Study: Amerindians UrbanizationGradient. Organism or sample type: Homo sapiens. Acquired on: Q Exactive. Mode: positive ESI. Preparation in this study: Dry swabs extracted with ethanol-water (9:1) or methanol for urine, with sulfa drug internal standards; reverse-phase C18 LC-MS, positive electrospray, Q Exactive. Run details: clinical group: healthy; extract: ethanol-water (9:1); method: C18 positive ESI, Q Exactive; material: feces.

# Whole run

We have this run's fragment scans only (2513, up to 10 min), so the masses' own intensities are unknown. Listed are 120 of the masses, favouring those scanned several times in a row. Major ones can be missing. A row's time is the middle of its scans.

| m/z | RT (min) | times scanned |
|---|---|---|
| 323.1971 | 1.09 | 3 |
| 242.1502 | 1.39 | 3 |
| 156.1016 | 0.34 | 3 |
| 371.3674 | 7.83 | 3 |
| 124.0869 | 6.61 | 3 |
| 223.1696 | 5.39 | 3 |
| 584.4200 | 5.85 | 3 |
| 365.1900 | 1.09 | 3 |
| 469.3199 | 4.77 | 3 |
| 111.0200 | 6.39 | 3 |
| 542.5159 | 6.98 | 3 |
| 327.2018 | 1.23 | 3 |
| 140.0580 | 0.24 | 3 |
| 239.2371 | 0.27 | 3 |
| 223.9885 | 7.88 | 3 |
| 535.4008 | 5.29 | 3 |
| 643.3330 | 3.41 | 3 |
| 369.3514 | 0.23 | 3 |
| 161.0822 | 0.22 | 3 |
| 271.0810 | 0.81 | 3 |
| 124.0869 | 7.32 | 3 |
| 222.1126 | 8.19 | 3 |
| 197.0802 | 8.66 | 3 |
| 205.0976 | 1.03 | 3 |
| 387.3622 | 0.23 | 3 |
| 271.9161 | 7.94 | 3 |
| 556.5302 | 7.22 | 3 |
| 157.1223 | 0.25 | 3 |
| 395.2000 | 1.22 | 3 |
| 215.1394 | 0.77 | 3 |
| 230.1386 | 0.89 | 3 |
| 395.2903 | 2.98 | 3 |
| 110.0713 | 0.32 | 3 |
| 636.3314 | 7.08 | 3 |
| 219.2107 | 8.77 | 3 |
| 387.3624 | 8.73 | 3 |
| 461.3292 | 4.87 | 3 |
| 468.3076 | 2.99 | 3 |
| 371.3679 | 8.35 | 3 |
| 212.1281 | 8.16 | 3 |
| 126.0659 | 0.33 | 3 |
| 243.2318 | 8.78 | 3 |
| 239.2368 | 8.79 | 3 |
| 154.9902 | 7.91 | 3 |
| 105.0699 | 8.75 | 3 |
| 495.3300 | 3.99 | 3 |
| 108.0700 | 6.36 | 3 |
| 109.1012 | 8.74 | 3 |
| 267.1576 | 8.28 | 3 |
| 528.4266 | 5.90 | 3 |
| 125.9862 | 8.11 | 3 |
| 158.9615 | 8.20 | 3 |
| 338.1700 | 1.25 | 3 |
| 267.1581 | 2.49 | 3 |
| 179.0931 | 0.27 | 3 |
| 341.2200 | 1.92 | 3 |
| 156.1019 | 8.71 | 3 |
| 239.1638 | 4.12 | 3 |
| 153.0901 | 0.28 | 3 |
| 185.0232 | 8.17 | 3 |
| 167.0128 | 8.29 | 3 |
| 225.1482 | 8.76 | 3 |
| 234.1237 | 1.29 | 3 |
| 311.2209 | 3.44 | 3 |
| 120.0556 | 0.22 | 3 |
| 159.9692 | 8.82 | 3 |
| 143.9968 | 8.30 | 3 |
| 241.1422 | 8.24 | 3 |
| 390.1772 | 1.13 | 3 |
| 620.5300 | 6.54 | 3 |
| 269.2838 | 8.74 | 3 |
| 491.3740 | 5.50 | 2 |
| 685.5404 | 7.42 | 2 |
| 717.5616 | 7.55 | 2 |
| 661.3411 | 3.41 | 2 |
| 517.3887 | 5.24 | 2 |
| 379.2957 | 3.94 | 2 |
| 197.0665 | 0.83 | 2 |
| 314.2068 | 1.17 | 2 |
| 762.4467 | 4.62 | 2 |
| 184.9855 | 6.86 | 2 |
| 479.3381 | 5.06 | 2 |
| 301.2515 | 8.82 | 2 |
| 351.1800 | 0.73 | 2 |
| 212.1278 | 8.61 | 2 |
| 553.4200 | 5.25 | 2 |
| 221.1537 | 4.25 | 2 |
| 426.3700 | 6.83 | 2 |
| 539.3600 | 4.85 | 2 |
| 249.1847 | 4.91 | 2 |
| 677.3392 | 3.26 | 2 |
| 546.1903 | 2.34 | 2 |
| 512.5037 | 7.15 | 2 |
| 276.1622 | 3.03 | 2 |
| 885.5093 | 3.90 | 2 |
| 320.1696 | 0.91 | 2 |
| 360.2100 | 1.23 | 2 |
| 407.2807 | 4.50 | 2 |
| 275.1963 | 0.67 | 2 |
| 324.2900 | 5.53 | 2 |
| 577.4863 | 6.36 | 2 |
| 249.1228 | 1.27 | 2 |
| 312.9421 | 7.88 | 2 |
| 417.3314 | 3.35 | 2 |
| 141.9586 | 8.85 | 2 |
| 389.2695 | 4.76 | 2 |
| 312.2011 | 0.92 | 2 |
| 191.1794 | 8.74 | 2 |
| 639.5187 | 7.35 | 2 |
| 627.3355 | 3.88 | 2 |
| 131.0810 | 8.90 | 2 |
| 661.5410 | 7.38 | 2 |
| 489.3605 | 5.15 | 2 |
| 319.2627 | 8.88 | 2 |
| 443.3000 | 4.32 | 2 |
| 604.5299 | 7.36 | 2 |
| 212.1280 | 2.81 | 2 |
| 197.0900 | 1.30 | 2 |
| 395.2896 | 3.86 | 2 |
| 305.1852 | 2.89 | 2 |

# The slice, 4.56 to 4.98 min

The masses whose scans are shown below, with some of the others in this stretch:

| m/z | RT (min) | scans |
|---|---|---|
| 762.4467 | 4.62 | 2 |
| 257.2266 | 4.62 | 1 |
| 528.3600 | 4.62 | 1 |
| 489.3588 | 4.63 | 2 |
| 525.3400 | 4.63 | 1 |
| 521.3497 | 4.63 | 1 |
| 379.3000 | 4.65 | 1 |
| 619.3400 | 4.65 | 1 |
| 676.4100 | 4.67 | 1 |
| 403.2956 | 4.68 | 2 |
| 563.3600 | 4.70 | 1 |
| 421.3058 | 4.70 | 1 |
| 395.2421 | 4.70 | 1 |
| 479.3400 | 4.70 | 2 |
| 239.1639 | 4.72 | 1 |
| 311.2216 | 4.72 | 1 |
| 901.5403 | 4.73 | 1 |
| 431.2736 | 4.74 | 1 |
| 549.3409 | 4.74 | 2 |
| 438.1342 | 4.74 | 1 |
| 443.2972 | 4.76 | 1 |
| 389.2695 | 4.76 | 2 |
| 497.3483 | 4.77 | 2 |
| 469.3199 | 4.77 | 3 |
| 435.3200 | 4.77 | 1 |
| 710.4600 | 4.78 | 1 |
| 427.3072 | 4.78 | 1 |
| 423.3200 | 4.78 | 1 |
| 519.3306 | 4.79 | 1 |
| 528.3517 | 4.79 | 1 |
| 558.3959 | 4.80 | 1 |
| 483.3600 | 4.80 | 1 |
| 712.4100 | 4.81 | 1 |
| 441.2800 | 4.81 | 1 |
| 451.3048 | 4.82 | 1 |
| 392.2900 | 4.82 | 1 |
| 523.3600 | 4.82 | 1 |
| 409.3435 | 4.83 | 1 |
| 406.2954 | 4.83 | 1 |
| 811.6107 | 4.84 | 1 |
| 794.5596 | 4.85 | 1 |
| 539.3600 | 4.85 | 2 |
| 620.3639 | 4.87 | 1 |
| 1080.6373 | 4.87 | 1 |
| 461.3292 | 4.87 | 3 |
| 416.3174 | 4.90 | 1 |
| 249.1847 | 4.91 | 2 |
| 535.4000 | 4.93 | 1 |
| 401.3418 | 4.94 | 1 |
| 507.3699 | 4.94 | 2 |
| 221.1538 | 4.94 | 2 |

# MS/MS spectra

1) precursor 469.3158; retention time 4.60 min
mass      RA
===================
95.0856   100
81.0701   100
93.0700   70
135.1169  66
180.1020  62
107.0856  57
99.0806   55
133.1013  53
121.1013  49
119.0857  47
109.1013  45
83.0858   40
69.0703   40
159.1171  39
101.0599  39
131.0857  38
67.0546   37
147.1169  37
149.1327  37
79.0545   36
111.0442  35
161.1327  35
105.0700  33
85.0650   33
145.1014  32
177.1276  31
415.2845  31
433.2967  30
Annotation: Ion formula probably C26H45O7+. Another ion of the same compound would help confirm this. Estimated probability 0.81.

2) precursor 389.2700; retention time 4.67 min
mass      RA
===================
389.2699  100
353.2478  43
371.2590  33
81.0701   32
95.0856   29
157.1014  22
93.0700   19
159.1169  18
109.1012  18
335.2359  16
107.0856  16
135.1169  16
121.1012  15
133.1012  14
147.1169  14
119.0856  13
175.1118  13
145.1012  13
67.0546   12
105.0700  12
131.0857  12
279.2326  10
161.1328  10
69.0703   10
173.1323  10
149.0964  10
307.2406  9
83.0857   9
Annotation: Fragment formulas: 371.2590 C24H35O3+, 353.2478 C24H33O2+, 95.0856 C7H11+, 81.0701 C6H9+. Composition C24H37O4+; not identified further. Estimated probability 1.00. Likely class: Steroids and steroid derivatives.

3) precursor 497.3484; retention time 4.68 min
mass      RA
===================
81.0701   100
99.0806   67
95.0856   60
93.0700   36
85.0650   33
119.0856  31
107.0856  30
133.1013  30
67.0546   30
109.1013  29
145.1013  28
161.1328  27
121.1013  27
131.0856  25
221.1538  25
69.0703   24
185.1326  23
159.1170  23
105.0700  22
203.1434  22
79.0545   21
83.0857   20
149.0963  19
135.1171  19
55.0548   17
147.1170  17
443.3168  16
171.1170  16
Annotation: Fragments: 99.0806 C6H11O+, 95.0856 C7H11+, 93.0700 C7H9+, 81.0701 C6H9+. Formula C28H48O7 ([M+H]+), rings plus double bonds: 5. No structure assigned.

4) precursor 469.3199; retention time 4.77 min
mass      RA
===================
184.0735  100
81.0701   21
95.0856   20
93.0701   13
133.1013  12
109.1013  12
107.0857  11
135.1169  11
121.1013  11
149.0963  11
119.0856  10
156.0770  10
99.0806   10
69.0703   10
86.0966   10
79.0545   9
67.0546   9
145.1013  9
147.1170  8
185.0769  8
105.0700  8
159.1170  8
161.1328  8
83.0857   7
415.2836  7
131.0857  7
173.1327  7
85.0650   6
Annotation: Small ions: 109.1013 C8H13+, 107.0857 C8H11+, 95.0856 C7H11+, 93.0701 C7H9+, 81.0701 C6H9+.

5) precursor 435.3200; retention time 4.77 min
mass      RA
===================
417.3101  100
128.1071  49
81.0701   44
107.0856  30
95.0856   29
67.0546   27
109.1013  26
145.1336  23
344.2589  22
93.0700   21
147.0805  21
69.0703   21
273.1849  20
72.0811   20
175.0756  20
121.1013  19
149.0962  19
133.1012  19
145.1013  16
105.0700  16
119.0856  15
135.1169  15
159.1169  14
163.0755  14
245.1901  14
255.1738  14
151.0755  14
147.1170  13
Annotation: Fragment formulas: 417.3101 C25H41N2O3+, 128.1071 C7H14NO+, 107.0856 C8H11+, 81.0701 C6H9+. Level 4: C25H42N2O4 | [M+H]+.

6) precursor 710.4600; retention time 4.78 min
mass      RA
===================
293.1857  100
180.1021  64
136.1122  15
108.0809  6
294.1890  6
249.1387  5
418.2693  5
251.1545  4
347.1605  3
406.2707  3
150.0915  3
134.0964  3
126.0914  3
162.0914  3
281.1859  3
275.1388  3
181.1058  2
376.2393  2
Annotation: Small ions: 136.1122 C9H14N+, 108.0809 C7H10N+.

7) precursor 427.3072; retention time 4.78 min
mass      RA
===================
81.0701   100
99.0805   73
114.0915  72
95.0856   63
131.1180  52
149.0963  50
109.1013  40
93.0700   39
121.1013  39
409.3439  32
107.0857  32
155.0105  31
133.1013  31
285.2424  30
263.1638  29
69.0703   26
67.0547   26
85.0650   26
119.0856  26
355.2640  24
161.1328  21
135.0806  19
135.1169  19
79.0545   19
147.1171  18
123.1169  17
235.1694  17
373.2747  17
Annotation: Formula candidates: C25H39N4O2+ 0.09. Precursor loses 3 H2O to 373.2747. Small ions: 109.1013 C8H13+, 107.0857 C8H11+, 95.0856 C7H11+, 93.0700 C7H9+, 81.0701 C6H9+.

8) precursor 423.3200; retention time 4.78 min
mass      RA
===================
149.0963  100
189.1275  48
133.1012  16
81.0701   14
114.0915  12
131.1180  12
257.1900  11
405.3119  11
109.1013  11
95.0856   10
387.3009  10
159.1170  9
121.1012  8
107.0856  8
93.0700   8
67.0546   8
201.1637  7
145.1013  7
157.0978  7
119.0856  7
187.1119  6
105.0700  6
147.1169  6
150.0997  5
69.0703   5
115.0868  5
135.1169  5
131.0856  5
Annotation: Ion formula probably C24H43N2O4+. A better scan would help confirm this. Estimated probability 0.73.

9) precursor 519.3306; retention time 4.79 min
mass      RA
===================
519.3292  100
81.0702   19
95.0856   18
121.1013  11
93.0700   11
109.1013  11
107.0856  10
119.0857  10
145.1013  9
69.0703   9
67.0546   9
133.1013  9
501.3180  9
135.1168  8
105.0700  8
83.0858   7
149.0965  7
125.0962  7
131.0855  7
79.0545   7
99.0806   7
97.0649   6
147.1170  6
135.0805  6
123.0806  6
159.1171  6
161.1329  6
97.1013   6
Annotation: Comes out with scan 3, and the two masses fit one molecule, C28H48O7, as [M+H]+ there and [M+Na]+ here. That would make the ion C28H48NaO7+.

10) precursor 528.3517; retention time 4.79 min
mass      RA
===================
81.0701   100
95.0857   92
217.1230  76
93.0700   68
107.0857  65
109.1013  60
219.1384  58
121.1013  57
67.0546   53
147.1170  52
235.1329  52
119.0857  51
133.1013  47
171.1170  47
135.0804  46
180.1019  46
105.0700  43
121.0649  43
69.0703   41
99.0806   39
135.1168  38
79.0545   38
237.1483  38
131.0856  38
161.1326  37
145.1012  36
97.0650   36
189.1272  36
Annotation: Peaks explained: 217.1230 C14H17O2+, 95.0857 C7H11+, 93.0700 C7H9+, 81.0701 C6H9+. Composition C28H50NO8+; not identified further. Estimated probability 0.92.

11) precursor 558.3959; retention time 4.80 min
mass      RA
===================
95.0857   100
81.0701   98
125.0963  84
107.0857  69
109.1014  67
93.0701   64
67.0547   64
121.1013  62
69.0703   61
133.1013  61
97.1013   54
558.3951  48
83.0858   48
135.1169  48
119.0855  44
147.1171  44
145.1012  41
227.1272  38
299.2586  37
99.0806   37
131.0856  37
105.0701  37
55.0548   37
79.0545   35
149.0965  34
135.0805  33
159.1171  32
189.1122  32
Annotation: Ion formula probably C30H56NO8+. Another ion of the same compound would help confirm this. Estimated probability 0.86.

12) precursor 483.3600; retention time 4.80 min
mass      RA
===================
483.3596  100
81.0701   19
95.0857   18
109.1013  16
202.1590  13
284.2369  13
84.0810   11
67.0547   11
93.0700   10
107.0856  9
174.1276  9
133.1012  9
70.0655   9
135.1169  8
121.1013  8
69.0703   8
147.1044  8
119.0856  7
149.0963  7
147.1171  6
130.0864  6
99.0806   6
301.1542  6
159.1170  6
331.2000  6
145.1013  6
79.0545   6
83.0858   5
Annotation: Formula candidates: C30H47N2O3+ 0.13. Small ions: 109.1013 C8H13+, 95.0857 C7H11+, 84.0810 C5H10N+, 81.0701 C6H9+, 67.0547 C5H7+.

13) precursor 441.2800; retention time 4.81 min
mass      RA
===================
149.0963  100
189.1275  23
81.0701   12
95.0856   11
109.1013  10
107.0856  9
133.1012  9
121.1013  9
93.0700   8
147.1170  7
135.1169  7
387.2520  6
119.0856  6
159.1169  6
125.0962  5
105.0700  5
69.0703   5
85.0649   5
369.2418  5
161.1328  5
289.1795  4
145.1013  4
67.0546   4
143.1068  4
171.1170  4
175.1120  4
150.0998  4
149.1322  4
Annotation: Formula candidates: C31H37O2+ 0.19; C22H42NaO7+ 0.08. Small ions: 109.1013 C8H13+, 107.0856 C8H11+, 95.0856 C7H11+, 93.0700 C7H9+, 81.0701 C6H9+.

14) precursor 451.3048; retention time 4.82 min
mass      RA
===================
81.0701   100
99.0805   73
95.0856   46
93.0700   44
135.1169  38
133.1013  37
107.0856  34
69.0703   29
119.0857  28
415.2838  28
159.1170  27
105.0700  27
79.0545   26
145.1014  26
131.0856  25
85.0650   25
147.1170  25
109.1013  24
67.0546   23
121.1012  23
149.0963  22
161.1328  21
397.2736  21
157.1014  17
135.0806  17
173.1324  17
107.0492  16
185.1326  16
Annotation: Fragments: 135.1169 C10H15+, 107.0856 C8H11+, 99.0805 C6H11O+, 95.0856 C7H11+, 93.0700 C7H9+, 81.0701 C6H9+. Composition C26H43O6+; not identified further. Estimated probability 0.95.

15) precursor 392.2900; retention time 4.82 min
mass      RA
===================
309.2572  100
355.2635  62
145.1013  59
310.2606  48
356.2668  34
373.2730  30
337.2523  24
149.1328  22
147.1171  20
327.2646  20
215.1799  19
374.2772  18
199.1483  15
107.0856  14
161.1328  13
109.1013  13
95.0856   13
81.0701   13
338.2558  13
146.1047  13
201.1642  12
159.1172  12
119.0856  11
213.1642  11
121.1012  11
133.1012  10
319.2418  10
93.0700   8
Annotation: Likely 12-Ketolithocholic acid, CC(CCC(=O)O)C1CCC2C3CCC4CC(O)CCC4(C)C3CC(=O)C12C or a close isomer (C24H38O4, [M+H]+). Estimated probability 0.78. Likely class: Steroids and steroid derivatives. The selected precursor is its M+1 isotope peak.

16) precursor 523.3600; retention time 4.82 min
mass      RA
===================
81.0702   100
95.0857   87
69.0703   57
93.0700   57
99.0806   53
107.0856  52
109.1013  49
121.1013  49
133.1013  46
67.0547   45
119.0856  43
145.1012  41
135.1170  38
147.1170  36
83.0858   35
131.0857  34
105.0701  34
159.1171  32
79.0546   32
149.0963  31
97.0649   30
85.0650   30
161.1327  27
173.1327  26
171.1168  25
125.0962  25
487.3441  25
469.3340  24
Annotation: Ion formula probably C30H51O7+. Another ion of the same compound would help confirm this. Estimated probability 0.72.

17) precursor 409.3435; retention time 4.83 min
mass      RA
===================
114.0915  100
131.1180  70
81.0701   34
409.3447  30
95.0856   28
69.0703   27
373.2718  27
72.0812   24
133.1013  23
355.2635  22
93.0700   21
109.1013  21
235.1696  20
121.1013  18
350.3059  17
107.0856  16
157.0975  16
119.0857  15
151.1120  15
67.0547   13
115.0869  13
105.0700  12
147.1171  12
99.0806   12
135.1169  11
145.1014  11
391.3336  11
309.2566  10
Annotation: Fragments: 131.1180 C6H15N2O+, 114.0915 C6H12NO+, 95.0856 C7H11+, 81.0701 C6H9+, 72.0812 C4H10N+, 69.0703 C5H9+. Ion C24H45N2O3+, likely [M+H]+ of C24H44N2O3; structure open. Estimated probability 0.77.

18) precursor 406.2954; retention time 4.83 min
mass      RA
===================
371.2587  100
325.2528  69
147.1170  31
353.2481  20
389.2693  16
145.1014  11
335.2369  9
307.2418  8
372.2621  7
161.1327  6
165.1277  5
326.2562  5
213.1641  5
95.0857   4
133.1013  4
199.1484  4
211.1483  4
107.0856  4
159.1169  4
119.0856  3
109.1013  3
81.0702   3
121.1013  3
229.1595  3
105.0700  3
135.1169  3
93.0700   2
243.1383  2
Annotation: Fragments: 371.2587 C24H35O3+, 325.2528 C23H33O+. Composition C24H40NO4+; not identified further. Estimated probability 1.00. Likely class: Steroids and steroid derivatives.

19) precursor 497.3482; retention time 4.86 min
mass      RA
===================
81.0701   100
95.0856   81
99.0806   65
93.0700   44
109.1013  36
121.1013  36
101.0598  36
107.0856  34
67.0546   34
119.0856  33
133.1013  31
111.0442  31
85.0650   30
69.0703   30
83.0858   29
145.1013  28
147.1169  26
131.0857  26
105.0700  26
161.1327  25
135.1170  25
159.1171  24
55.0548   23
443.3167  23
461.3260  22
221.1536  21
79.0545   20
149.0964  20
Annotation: Formula candidates: C28H49O7+ 0.48. Precursor loses 2 H2O to 461.3260, 3 H2O to 443.3167. Small ions: 109.1013 C8H13+, 107.0856 C8H11+, 95.0856 C7H11+, 93.0700 C7H9+, 81.0701 C6H9+.

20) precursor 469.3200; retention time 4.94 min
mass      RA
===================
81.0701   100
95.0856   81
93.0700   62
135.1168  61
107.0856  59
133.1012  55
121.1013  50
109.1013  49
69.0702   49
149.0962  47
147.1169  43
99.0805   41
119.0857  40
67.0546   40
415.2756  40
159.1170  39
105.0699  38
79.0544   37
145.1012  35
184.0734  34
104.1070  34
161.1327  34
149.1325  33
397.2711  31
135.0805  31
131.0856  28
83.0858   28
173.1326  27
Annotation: Small ions: 135.1168 C10H15+, 107.0856 C8H11+, 95.0856 C7H11+, 93.0700 C7H9+, 81.0701 C6H9+.

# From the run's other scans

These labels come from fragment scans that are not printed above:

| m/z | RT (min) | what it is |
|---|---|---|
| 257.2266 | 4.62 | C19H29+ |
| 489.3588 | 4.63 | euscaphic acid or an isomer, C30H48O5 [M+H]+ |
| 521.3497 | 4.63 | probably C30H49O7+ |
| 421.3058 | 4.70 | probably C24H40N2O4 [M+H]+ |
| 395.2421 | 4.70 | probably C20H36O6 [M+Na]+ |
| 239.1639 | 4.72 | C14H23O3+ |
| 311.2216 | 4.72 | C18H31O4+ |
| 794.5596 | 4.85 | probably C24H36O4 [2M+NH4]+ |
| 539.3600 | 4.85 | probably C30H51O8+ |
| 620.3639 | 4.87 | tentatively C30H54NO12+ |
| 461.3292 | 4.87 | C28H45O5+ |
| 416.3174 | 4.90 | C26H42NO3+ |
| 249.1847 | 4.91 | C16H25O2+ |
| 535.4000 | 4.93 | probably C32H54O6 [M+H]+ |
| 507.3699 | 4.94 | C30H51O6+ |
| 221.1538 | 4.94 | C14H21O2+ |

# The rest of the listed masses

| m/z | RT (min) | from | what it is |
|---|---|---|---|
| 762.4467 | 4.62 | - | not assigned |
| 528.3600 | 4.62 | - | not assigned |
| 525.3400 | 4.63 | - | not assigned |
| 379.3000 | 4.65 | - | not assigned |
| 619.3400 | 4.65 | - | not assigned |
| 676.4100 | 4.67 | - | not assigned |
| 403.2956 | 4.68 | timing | probably [M+H-H2O]+ of the molecule that gives 421.3058 (C24H40N2O4) |
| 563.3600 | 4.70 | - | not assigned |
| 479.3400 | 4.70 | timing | probably [M+H-H2O]+ of the molecule that gives 497.3483 (C28H48O7) |
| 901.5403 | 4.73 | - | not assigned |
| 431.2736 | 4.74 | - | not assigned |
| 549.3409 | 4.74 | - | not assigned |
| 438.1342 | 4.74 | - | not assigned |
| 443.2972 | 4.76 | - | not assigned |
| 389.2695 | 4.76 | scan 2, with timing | probably [M+H]+ of the molecule that gives 794.5596 (C24H36O4) |
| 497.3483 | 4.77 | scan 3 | probably C28H48O7 [M+H]+ |
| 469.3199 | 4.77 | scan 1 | tentatively C26H45O7+ |
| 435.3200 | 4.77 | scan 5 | probably C25H42N2O4 [M+H]+ |
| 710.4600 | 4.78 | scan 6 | not assigned |
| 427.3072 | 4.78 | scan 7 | not assigned |
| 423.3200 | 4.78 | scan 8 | tentatively C24H43N2O4+ |
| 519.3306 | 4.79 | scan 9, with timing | probably [M+Na]+ of the molecule that gives 497.3483 (C28H48O7) |
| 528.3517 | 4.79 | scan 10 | C28H50NO8+ |
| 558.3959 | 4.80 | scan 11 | tentatively C30H56NO8+ |
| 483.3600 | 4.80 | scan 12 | not assigned |
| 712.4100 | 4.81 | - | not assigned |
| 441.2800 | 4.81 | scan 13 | not assigned |
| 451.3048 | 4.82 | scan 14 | C26H43O6+ |
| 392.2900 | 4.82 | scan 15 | perhaps an isotope peak of C24H39O4+ |
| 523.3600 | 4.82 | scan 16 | tentatively C30H51O7+ |
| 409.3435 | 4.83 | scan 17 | probably C24H44N2O3 [M+H]+ |
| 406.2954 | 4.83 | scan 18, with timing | probably [M+NH4]+ of the molecule that gives 794.5596 (C24H36O4) |
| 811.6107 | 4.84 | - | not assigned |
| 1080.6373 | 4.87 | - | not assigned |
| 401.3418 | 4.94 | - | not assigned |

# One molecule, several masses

- At 4.70 min, 2 masses probably come from one molecule, C24H40N2O4: 421.3058 [M+H]+ and 403.2956 [M+H-H2O]+.
- At 4.77 min, 3 masses probably come from one molecule, C28H48O7: 497.3483 [M+H]+, 519.3306 [M+Na]+ and 479.3400 [M+H-H2O]+.
- At 4.85 min, 3 masses probably come from one molecule, C24H36O4: 794.5596 [2M+NH4]+, 389.2695 [M+H]+ and 406.2954 [M+NH4]+.